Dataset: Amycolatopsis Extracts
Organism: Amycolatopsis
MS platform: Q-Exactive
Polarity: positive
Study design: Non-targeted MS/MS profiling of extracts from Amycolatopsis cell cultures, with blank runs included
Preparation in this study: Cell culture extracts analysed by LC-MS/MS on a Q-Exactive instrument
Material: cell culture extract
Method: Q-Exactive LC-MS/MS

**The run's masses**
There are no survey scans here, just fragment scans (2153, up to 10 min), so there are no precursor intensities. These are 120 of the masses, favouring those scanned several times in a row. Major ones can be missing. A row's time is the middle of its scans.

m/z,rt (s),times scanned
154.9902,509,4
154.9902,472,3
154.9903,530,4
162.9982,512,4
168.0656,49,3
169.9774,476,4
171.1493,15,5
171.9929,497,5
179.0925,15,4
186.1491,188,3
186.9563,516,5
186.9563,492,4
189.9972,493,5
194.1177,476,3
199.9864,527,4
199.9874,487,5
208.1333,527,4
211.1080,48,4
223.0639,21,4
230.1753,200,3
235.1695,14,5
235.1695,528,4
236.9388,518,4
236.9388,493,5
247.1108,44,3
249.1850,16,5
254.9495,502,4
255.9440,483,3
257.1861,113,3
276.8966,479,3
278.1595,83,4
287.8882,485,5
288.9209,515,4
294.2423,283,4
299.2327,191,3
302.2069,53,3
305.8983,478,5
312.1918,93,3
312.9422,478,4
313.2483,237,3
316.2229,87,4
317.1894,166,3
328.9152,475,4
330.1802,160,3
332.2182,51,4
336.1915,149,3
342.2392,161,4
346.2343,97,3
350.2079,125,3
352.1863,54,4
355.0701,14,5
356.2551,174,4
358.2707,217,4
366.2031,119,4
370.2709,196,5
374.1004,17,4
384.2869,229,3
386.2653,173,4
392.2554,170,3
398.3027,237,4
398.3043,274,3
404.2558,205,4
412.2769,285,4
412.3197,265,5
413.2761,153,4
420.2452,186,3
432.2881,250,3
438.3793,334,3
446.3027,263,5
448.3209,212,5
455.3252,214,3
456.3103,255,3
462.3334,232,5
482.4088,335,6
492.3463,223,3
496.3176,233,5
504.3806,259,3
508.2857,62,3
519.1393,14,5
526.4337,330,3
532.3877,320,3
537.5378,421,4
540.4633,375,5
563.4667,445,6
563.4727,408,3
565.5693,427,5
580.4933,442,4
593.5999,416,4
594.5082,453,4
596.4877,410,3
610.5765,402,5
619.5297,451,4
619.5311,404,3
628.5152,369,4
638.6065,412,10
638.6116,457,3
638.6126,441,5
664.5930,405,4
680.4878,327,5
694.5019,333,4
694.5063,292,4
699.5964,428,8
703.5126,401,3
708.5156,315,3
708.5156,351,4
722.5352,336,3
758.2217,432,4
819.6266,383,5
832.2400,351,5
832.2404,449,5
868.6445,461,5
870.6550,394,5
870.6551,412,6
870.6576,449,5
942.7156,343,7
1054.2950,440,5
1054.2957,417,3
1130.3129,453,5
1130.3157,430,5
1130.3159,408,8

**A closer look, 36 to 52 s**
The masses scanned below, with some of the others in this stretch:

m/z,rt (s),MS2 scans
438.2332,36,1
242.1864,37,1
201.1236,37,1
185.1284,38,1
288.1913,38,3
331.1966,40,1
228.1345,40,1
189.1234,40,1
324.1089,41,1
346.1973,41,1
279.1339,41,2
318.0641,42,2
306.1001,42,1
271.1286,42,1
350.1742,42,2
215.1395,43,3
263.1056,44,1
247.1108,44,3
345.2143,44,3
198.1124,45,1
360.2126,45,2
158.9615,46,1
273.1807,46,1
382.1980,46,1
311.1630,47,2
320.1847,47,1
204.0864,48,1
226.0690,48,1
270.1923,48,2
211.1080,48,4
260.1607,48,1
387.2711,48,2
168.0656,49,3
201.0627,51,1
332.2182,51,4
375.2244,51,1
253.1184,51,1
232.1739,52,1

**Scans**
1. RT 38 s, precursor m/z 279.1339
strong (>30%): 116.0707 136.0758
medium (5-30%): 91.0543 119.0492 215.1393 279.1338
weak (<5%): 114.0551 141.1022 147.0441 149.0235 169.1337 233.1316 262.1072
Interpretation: Putatively tyrosyl-proline (C14H18N2O4, [M+H]+): NC(Cc1ccc(O)cc1)C(=O)N1CCCC1C(=O)O A positional isomer or stereoisomer could give the same spectrum. Compound class: Organic acids and derivatives > Carboxylic acids and derivatives.
Assigned peaks:
- m/z 91.0543 C7H7+ benzyl/tropylium
- m/z 114.0551 C5H8NO2+ from *N1CCCC1C(=O)O
- m/z 116.0707 C5H10NO2+ from *N1CCCC1C(=O)O
- m/z 119.0492 C8H7O+ (loss of C6H12N2O3)
- m/z 136.0758 C8H10NO+ tyrosine immonium
- m/z 147.0441 C9H7O2+ (loss of C5H12N2O2)
- m/z 262.1072 C14H16NO4+ (loss of NH3)
- m/z 279.1338 C14H19N2O4+ (precursor)

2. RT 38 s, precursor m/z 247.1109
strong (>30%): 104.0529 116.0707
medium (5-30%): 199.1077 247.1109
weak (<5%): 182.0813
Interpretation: [M+H]+ of C10H18N2O3S; probably Methionylproline, CSCCC(N)C(=O)N1CCCC1C(=O)O or a near isomer. (p = 0.78). Likely class: Carboxylic acids and derivatives.
Assigned peaks:
- m/z 104.0529 C4H10NS+ (loss of C6H9NO3)
- m/z 116.0707 C5H10NO2+ (loss of C5H9NOS)
- m/z 199.1077 C9H15N2O3+ (loss of CH4S)
- m/z 247.1109 C10H19N2O3S+ (precursor)

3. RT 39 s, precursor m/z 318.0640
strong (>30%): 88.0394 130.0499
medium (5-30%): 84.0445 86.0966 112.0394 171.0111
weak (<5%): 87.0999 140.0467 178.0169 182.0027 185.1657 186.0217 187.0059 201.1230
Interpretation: Ion C12H16NO7S+, likely [M+H]+ of C12H15NO7S; structure open. (p = 0.96). Likely class: Carboxylic acids and derivatives.
Assigned peaks:
- m/z 84.0445 C4H6NO+
- m/z 86.0966 C5H12N+
- m/z 88.0394 C3H6NO2+
- m/z 112.0394 C5H6NO2+
- m/z 130.0499 C5H8NO3+ (loss of C7H8O4S)
- m/z 171.0111 C7H7O3S+ (loss of C5H9NO4)

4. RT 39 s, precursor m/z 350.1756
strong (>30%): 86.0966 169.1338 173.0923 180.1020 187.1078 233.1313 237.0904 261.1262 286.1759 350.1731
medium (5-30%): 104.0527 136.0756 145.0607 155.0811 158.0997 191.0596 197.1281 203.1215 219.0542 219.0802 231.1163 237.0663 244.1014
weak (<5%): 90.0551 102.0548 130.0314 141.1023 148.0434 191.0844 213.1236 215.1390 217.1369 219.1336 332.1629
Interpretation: Ion C14H28N3O5S+, likely [M+H]+ of C14H27N3O5S; structure open. (p = 0.96). Likely class: Polypeptides.
Assigned peaks:
- m/z 86.0966 C5H12N+
- m/z 104.0527 C4H10NS+
- m/z 136.0756 C8H10NO+
- m/z 145.0607 C5H9N2O3+
- m/z 155.0811 C7H11N2O2+ (loss of C7H17NO3S)
- m/z 158.0997 C8H16NS+ (loss of C6H12N2O5)
- m/z 169.1338 C9H17N2O+ (loss of C5H11NO4S)
- m/z 173.0923 C7H13N2O3+ (loss of C7H15NO2S)
- m/z 180.1020 C10H14NO2+
- m/z 187.1078 C8H15N2O3+ (loss of C6H13NO2S)
- m/z 197.1281 C10H17N2O2+ (loss of C4H11NO3S)
- m/z 203.1215 C9H19N2OS+ (loss of C5H9NO4)
- m/z 219.0802 C8H15N2O3S+ (loss of C6H13NO2)
- m/z 231.1163 C10H19N2O2S+ (loss of C4H9NO3)
- m/z 233.1313 C10H21N2O2S+ (loss of C4H7NO3)
- m/z 237.0904 C8H17N2O4S+ (loss of C6H11NO)
- m/z 244.1014 C11H18NO3S+ (loss of C3H10N2O2)
- m/z 261.1262 C11H21N2O3S+ (loss of C3H7NO2)
- m/z 286.1759 C13H24N3O4+ (loss of CH4OS)
- m/z 350.1731 C14H28N3O5S+ (precursor)

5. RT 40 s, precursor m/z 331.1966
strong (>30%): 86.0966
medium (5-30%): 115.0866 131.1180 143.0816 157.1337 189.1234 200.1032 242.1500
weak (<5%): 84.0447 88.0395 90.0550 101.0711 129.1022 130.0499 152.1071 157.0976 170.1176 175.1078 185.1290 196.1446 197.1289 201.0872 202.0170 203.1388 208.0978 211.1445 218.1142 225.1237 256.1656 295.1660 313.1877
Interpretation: Ion C14H27N4O5+, likely [M+H]+ of C14H26N4O5; structure open. (p = 0.94).
Assigned peaks:
- m/z 86.0966 C5H12N+
- m/z 115.0866 C5H11N2O+
- m/z 129.1022 C6H13N2O+
- m/z 131.1180 C6H15N2O+
- m/z 143.0816 C6H11N2O2+ (loss of C8H16N2O3)
- m/z 152.1071 C9H14NO+ (loss of C5H13N3O4)
- m/z 157.1337 C8H17N2O+ (loss of C6H10N2O4)
- m/z 175.1078 C7H15N2O3+ (loss of C7H12N2O2)
- m/z 185.1290 C9H17N2O2+ (loss of C5H10N2O3)
- m/z 189.1234 C8H17N2O3+ (loss of C6H10N2O2)
- m/z 200.1032 C8H14N3O3+ (loss of C6H13NO2)
- m/z 201.0872 C8H13N2O4+ (loss of C6H14N2O)
- m/z 225.1237 C11H17N2O3+ (loss of C3H10N2O2)
- m/z 242.1500 C11H20N3O3+ (loss of C3H7NO2)
- m/z 256.1656 C12H22N3O3+ (loss of C2H5NO2)

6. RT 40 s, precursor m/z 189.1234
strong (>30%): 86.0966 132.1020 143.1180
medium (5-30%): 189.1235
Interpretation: The ion is C8H17N2O3+. (p = 1.00). Likely class: Carboxylic acids and derivatives.
Assigned peaks:
- m/z 86.0966 C5H12N+ (loss of C3H5NO3)
- m/z 132.1020 C6H14NO2+ (loss of C2H3NO)
- m/z 143.1180 C7H15N2O+ (loss of CH2O2)
- m/z 189.1235 C8H17N2O3+ (precursor)

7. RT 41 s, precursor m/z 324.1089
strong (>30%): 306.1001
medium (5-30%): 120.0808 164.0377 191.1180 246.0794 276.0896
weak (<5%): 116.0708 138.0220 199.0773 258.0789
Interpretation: Low-mass fragments fit 120.0808 C8H10N+. Formula: undetermined. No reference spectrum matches.

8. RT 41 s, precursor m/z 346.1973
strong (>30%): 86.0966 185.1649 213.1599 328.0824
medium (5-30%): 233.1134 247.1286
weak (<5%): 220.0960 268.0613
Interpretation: Ion C15H28N3O6+, likely [M+H]+ of C15H27N3O6; structure open. (p = 0.98). Likely class: Polypeptides.
Assigned peaks:
- m/z 86.0966 C5H12N+
- m/z 185.1649 C10H21N2O+ (loss of C5H7NO5)
- m/z 213.1599 C11H21N2O2+ (loss of C4H7NO4)
- m/z 233.1134 C9H17N2O5+ (loss of C6H11NO)
- m/z 247.1286 C10H19N2O5+ (loss of C5H9NO)

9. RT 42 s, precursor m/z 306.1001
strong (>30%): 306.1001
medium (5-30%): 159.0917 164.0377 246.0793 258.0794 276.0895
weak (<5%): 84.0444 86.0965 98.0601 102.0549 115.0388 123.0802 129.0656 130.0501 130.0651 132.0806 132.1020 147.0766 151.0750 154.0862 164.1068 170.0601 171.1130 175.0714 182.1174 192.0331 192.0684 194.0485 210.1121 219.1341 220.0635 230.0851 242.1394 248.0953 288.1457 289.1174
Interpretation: Precursor loses CH2O to 276.0895, C2H4O2 to 246.0793. Low-mass fragments fit 159.0917 C10H11N2+, 132.1020 C6H14NO2+, 132.0806 C9H10N+, 130.0651 C9H8N+, 102.0549 C4H8NO2+, 86.0965 C5H12N+. Often a marker: 159.0917 (tryptophan immonium); isomers are possible. Formula: undetermined. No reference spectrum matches.

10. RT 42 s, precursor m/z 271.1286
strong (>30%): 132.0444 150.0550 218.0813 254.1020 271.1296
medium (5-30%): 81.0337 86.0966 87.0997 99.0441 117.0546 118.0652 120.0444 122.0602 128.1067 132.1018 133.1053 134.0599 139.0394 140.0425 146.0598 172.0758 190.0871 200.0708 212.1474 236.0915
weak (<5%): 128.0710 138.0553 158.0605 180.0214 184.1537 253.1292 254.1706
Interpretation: The ion is C12H19N2O5+. (p = 0.95).
Assigned peaks:
- m/z 81.0337 C5H5O+ (loss of C7H14N2O4)
- m/z 86.0966 C5H12N+ (loss of C7H7NO5)
- m/z 99.0441 C5H7O2+ (loss of C7H12N2O3)
- m/z 117.0546 C5H9O3+ (loss of C7H10N2O2)
- m/z 118.0652 C8H8N+ (loss of C4H11NO5)
- m/z 120.0444 C7H6NO+ (loss of C5H13NO4)
- m/z 122.0602 C7H8NO+ (loss of C5H11NO4)
- m/z 128.1067 C7H14NO+ (loss of C5H5NO4)
- m/z 132.0444 C8H6NO+
- m/z 132.1018 C6H14NO2+ (loss of C6H5NO3)
- m/z 134.0599 C8H8NO+ (loss of C4H11NO4)
- m/z 138.0553 C7H8NO2+ (loss of C5H11NO3)
- m/z 139.0394 C7H7O3+ (loss of C5H12N2O2)
- m/z 146.0598 C9H8NO+
- m/z 150.0550 C8H8NO2+ (loss of C4H11NO3)
- m/z 158.0605 C10H8NO+
- m/z 172.0758 C11H10NO+
- m/z 190.0871 C11H12NO2+
- m/z 200.0708 C12H10NO2+
- m/z 218.0813 C12H12NO3+ (loss of 2 H2O + NH3)
- m/z 236.0915 C12H14NO4+ (loss of H2O + NH3)
- m/z 254.1020 C12H16NO5+ (loss of NH3)
- m/z 271.1296 C12H19N2O5+ (precursor)

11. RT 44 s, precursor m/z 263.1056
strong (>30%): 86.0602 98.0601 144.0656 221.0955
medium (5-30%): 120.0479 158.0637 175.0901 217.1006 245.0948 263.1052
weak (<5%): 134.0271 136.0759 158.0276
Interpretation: [M+H]+ of C10H18N2O4S; a weak lead is 2-acetamido-4-(2-acetamidoethylsulfanyl)butanoic acid, CC(=O)NCCSCCC(NC(C)=O)C(=O)O or something close to it. (p = 0.51). Likely class: Carboxylic acids and derivatives.
Assigned peaks:
- m/z 86.0602 C4H8NO+ (loss of C6H11NO3S)
- m/z 98.0601 C5H8NO+ (loss of C5H11NO3S)
- m/z 120.0479 C4H10NOS+ (loss of C6H9NO3)
- m/z 134.0271 C4H8NO2S+ (loss of C6H11NO2)
- m/z 136.0759 C8H10NO+
- m/z 144.0656 C6H10NO3+ (loss of C4H9NOS)
- m/z 158.0637 C7H12NOS+ (loss of C3H7NO3)
- m/z 175.0901 C7H15N2OS+ (loss of C3H4O3)
- m/z 217.1006 C9H17N2O2S+ (loss of CH2O2)
- m/z 221.0955 C8H17N2O3S+ (loss of C2H2O)
- m/z 245.0948 C10H17N2O3S+ (loss of H2O)
- m/z 263.1052 C10H19N2O4S+ (precursor)
Structure candidates for C10H18N2O4S [M+H]+, most likely first:
- 2-acetamido-4-(2-acetamidoethylsulfanyl)butanoic acid, CC(=O)NCCSCCC(NC(C)=O)C(=O)O: 0.37
- not listed: 0.63

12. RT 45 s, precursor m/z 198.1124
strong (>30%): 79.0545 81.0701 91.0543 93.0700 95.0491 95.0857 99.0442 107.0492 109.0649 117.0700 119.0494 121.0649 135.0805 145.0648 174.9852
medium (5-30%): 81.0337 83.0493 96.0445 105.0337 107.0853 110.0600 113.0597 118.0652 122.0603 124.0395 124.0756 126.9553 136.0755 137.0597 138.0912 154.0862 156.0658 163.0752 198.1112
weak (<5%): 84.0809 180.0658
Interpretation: Ion formula probably C10H16NO3+. (p = 0.90).
Assigned peaks:
- m/z 79.0545 C6H7+ (loss of C4H9NO3)
- m/z 81.0337 C5H5O+ (loss of C5H11NO2)
- m/z 81.0701 C6H9+ (loss of C4H7NO3)
- m/z 83.0493 C5H7O+ (loss of C5H9NO2)
- m/z 84.0809 C5H10N+ (loss of C5H6O3)
- m/z 91.0543 C7H7+ (loss of C3H9NO3)
- m/z 93.0700 C7H9+ (loss of C3H7NO3)
- m/z 95.0491 C6H7O+ (loss of C4H9NO2)
- m/z 95.0857 C7H11+ (loss of C3H5NO3)
- m/z 96.0445 C5H6NO+ (loss of C5H10O2)
- m/z 99.0442 C5H7O2+ (loss of C5H9NO)
- m/z 105.0337 C7H5O+
- m/z 107.0492 C7H7O+ (loss of C3H9NO2)
- m/z 107.0853 C8H11+ (loss of C2H5NO3)
- m/z 109.0649 C7H9O+ (loss of C3H7NO2)
- m/z 110.0600 C6H8NO+ (loss of C4H8O2)
- m/z 113.0597 C6H9O2+ (loss of C4H7NO)
- m/z 117.0700 C9H9+
- m/z 118.0652 C8H8N+
- m/z 119.0494 C8H7O+
- m/z 121.0649 C8H9O+ (loss of C2H7NO2)
- m/z 122.0603 C7H8NO+ (loss of C3H8O2)
- m/z 124.0395 C6H6NO2+ (loss of C4H10O)
- m/z 124.0756 C7H10NO+ (loss of C3H6O2)
- m/z 135.0805 C9H11O+ (loss of CH5NO2)
- m/z 136.0755 C8H10NO+ (loss of C2H6O2)
- m/z 137.0597 C8H9O2+ (loss of C2H7NO)
- m/z 138.0912 C8H12NO+ (loss of C2H4O2)
- m/z 145.0648 C10H9O+ (loss of 2 H2O + NH3)
- m/z 154.0862 C8H12NO2+ (loss of C2H4O)
- m/z 156.0658 C7H10NO3+ (loss of C3H6)
- m/z 163.0752 C10H11O2+ (loss of H2O + NH3)
- m/z 198.1112 C10H16NO3+ (precursor)

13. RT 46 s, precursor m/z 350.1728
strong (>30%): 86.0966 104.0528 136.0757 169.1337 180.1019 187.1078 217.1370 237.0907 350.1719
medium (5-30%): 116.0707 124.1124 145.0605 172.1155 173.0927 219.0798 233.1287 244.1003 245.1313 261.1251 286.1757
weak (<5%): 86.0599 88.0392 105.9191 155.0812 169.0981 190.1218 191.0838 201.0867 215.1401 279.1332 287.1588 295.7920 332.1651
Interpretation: Ion C14H28N3O5S+, likely [M+H]+ of C14H27N3O5S; structure open. (p = 0.99). Likely class: Polypeptides.
Assigned peaks:
- m/z 86.0966 C5H12N+
- m/z 104.0528 C4H10NS+
- m/z 116.0707 C5H10NO2+
- m/z 124.1124 C8H14N+
- m/z 136.0757 C8H10NO+
- m/z 145.0605 C5H9N2O3+
- m/z 169.1337 C9H17N2O+ (loss of C5H11NO4S)
- m/z 172.1155 C9H18NS+ (loss of C5H10N2O5)
- m/z 173.0927 C7H13N2O3+ (loss of C7H15NO2S)
- m/z 180.1019 C10H14NO2+
- m/z 187.1078 C8H15N2O3+ (loss of C6H13NO2S)
- m/z 217.1370 C10H21N2OS+ (loss of C4H7NO4)
- m/z 219.0798 C8H15N2O3S+ (loss of C6H13NO2)
- m/z 233.1287 C13H17N2O2+
- m/z 237.0907 C8H17N2O4S+ (loss of C6H11NO)
- m/z 244.1003 C11H18NO3S+ (loss of C3H10N2O2)
- m/z 245.1313 C11H21N2O2S+ (loss of C3H7NO3)
- m/z 286.1757 C13H24N3O4+ (loss of CH4OS)
- m/z 332.1651 C14H26N3O4S+ (loss of H2O)
- m/z 350.1719 C14H28N3O5S+ (precursor)

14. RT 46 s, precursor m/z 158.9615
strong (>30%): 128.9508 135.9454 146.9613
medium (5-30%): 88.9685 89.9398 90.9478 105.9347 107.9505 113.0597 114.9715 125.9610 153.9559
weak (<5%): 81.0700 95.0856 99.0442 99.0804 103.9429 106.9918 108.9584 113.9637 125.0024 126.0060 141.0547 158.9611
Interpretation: Likely salt cluster ion. (p = 0.80)

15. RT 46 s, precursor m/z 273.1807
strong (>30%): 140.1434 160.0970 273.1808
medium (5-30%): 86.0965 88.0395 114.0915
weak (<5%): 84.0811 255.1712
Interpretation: Ion formula probably C13H25N2O4+. (p = 0.53). Likely class: Carboxylic acids and derivatives.
Assigned peaks:
- m/z 84.0811 C5H10N+ (loss of C8H15NO4)
- m/z 86.0965 C5H12N+ (loss of C8H13NO4)
- m/z 88.0395 C3H6NO2+ (loss of C10H19NO2)
- m/z 114.0915 C6H12NO+ (loss of C7H13NO3)
- m/z 140.1434 C9H18N+ (loss of C4H7NO4)
- m/z 160.0970 C7H14NO3+ (loss of C6H11NO)
- m/z 273.1808 C13H25N2O4+ (precursor)

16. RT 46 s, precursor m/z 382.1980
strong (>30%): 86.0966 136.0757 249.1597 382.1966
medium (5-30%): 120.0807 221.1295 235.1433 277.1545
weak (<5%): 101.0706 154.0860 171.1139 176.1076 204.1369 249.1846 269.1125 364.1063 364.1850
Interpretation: Ion C18H28N3O6+, likely [M+H]+ of C18H27N3O6; structure open. (p = 0.97).
Assigned peaks:
- m/z 86.0966 C5H12N+
- m/z 120.0807 C8H10N+
- m/z 136.0757 C8H10NO+
- m/z 221.1295 C12H17N2O2+ (loss of C6H11NO4)
- m/z 235.1433 C13H19N2O2+ (loss of C5H9NO4)
- m/z 249.1597 C14H21N2O2+ (loss of C4H7NO4)
- m/z 277.1545 C15H21N2O3+ (loss of C3H7NO3)
- m/z 382.1966 C18H28N3O6+ (precursor)

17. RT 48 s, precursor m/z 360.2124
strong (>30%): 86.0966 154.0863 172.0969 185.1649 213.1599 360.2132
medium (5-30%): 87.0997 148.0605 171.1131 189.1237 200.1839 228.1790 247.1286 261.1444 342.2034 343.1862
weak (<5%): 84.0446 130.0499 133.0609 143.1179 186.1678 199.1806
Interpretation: The ion is C16H30N3O6+. (p = 1.00).
Assigned peaks:
- m/z 86.0966 C5H12N+
- m/z 133.0609 C4H9N2O3+
- m/z 148.0605 C5H10NO4+
- m/z 154.0863 C8H12NO2+
- m/z 171.1131 C8H15N2O2+ (loss of C8H15NO4)
- m/z 172.0969 C8H14NO3+ (loss of C8H16N2O3)
- m/z 185.1649 C10H21N2O+ (loss of C6H9NO5)
- m/z 189.1237 C8H17N2O3+ (loss of C8H13NO3)
- m/z 199.1806 C11H23N2O+ (loss of C5H7NO5)
- m/z 213.1599 C11H21N2O2+ (loss of C5H9NO4)
- m/z 247.1286 C10H19N2O5+ (loss of C6H11NO)
- m/z 261.1444 C11H21N2O5+ (loss of C5H9NO)
- m/z 342.2034 C16H28N3O5+ (loss of H2O)
- m/z 343.1862 C16H27N2O6+ (loss of NH3)
- m/z 360.2132 C16H30N3O6+ (precursor)

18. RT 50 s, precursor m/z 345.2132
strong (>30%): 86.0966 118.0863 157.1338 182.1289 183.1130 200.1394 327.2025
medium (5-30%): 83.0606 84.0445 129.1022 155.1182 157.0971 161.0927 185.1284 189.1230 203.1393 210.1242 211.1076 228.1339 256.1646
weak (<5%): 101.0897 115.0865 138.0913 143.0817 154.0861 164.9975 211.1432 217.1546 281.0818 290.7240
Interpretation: Ion formula probably C15H29N4O5+. (p = 0.77).
Assigned peaks:
- m/z 83.0606 C4H7N2+
- m/z 84.0445 C4H6NO+
- m/z 86.0966 C5H12N+
- m/z 118.0863 C5H12NO2+
- m/z 129.1022 C6H13N2O+
- m/z 138.0913 C8H12NO+
- m/z 155.1182 C8H15N2O+ (loss of C7H14N2O4)
- m/z 157.0971 C7H13N2O2+ (loss of C8H16N2O3)
- m/z 157.1338 C8H17N2O+ (loss of C7H12N2O4)
- m/z 161.0927 C6H13N2O3+ (loss of C9H16N2O2)
- m/z 182.1289 C9H16N3O+ (loss of C6H13NO4)
- m/z 183.1130 C9H15N2O2+ (loss of C6H14N2O3)
- m/z 185.1284 C9H17N2O2+ (loss of C6H12N2O3)
- m/z 189.1230 C8H17N2O3+ (loss of C7H12N2O2)
- m/z 200.1394 C9H18N3O2+ (loss of C6H11NO3)
- m/z 203.1393 C9H19N2O3+ (loss of C6H10N2O2)
- m/z 210.1242 C10H16N3O2+ (loss of C5H13NO3)
- m/z 211.1076 C10H15N2O3+ (loss of C5H14N2O2)
- m/z 228.1339 C10H18N3O3+ (loss of C5H11NO2)
- m/z 256.1646 C12H22N3O3+ (loss of C3H7NO2)
- m/z 327.2025 C15H27N4O4+ (loss of H2O)

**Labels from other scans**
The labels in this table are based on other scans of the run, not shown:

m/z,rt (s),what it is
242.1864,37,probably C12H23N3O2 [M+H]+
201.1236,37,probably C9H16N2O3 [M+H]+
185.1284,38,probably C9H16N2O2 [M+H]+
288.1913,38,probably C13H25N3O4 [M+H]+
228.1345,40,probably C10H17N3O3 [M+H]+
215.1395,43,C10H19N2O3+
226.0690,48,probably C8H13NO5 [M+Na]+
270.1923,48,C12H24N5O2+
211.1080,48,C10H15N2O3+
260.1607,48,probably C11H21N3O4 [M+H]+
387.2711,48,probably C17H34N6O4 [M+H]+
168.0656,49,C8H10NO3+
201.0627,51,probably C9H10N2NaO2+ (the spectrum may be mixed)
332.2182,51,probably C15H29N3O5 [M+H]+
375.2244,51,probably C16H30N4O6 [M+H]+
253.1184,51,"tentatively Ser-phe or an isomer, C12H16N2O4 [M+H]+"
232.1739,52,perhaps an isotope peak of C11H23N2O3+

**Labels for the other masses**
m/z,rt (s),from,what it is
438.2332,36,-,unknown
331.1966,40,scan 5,probably C14H26N4O5 [M+H]+
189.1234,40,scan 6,C8H17N2O3+
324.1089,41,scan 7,unknown
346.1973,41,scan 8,probably C15H27N3O6 [M+H]+
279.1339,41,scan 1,"putatively tyrosyl-proline, C14H18N2O4 [M+H]+"
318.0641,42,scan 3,probably C12H15NO7S [M+H]+
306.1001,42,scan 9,unknown
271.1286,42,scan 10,C12H19N2O5+
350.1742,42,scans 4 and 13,probably C14H27N3O5S [M+H]+
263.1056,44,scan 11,"tentatively 2-acetamido-4-(2-acetamidoethylsulfanyl)butanoic acid or an isomer, C10H18N2O4S [M+H]+"
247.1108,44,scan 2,"likely Methionylproline or an isomer, C10H18N2O3S [M+H]+"
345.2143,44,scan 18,tentatively C15H29N4O5+
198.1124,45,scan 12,tentatively C10H16NO3+
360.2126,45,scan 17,C16H30N3O6+
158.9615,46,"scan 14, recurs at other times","probably a salt cluster ion (perhaps background, or a peak's tail)"
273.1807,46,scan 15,tentatively C13H25N2O4+
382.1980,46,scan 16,probably C18H27N3O6 [M+H]+
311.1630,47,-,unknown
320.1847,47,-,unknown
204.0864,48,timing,probably [M+H]+ of the molecule that gives 226.0690 (C8H13NO5)

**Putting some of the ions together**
- At 48 s, 2 masses probably come from one molecule, C8H13NO5: 226.0690 [M+Na]+ and 204.0864 [M+H]+.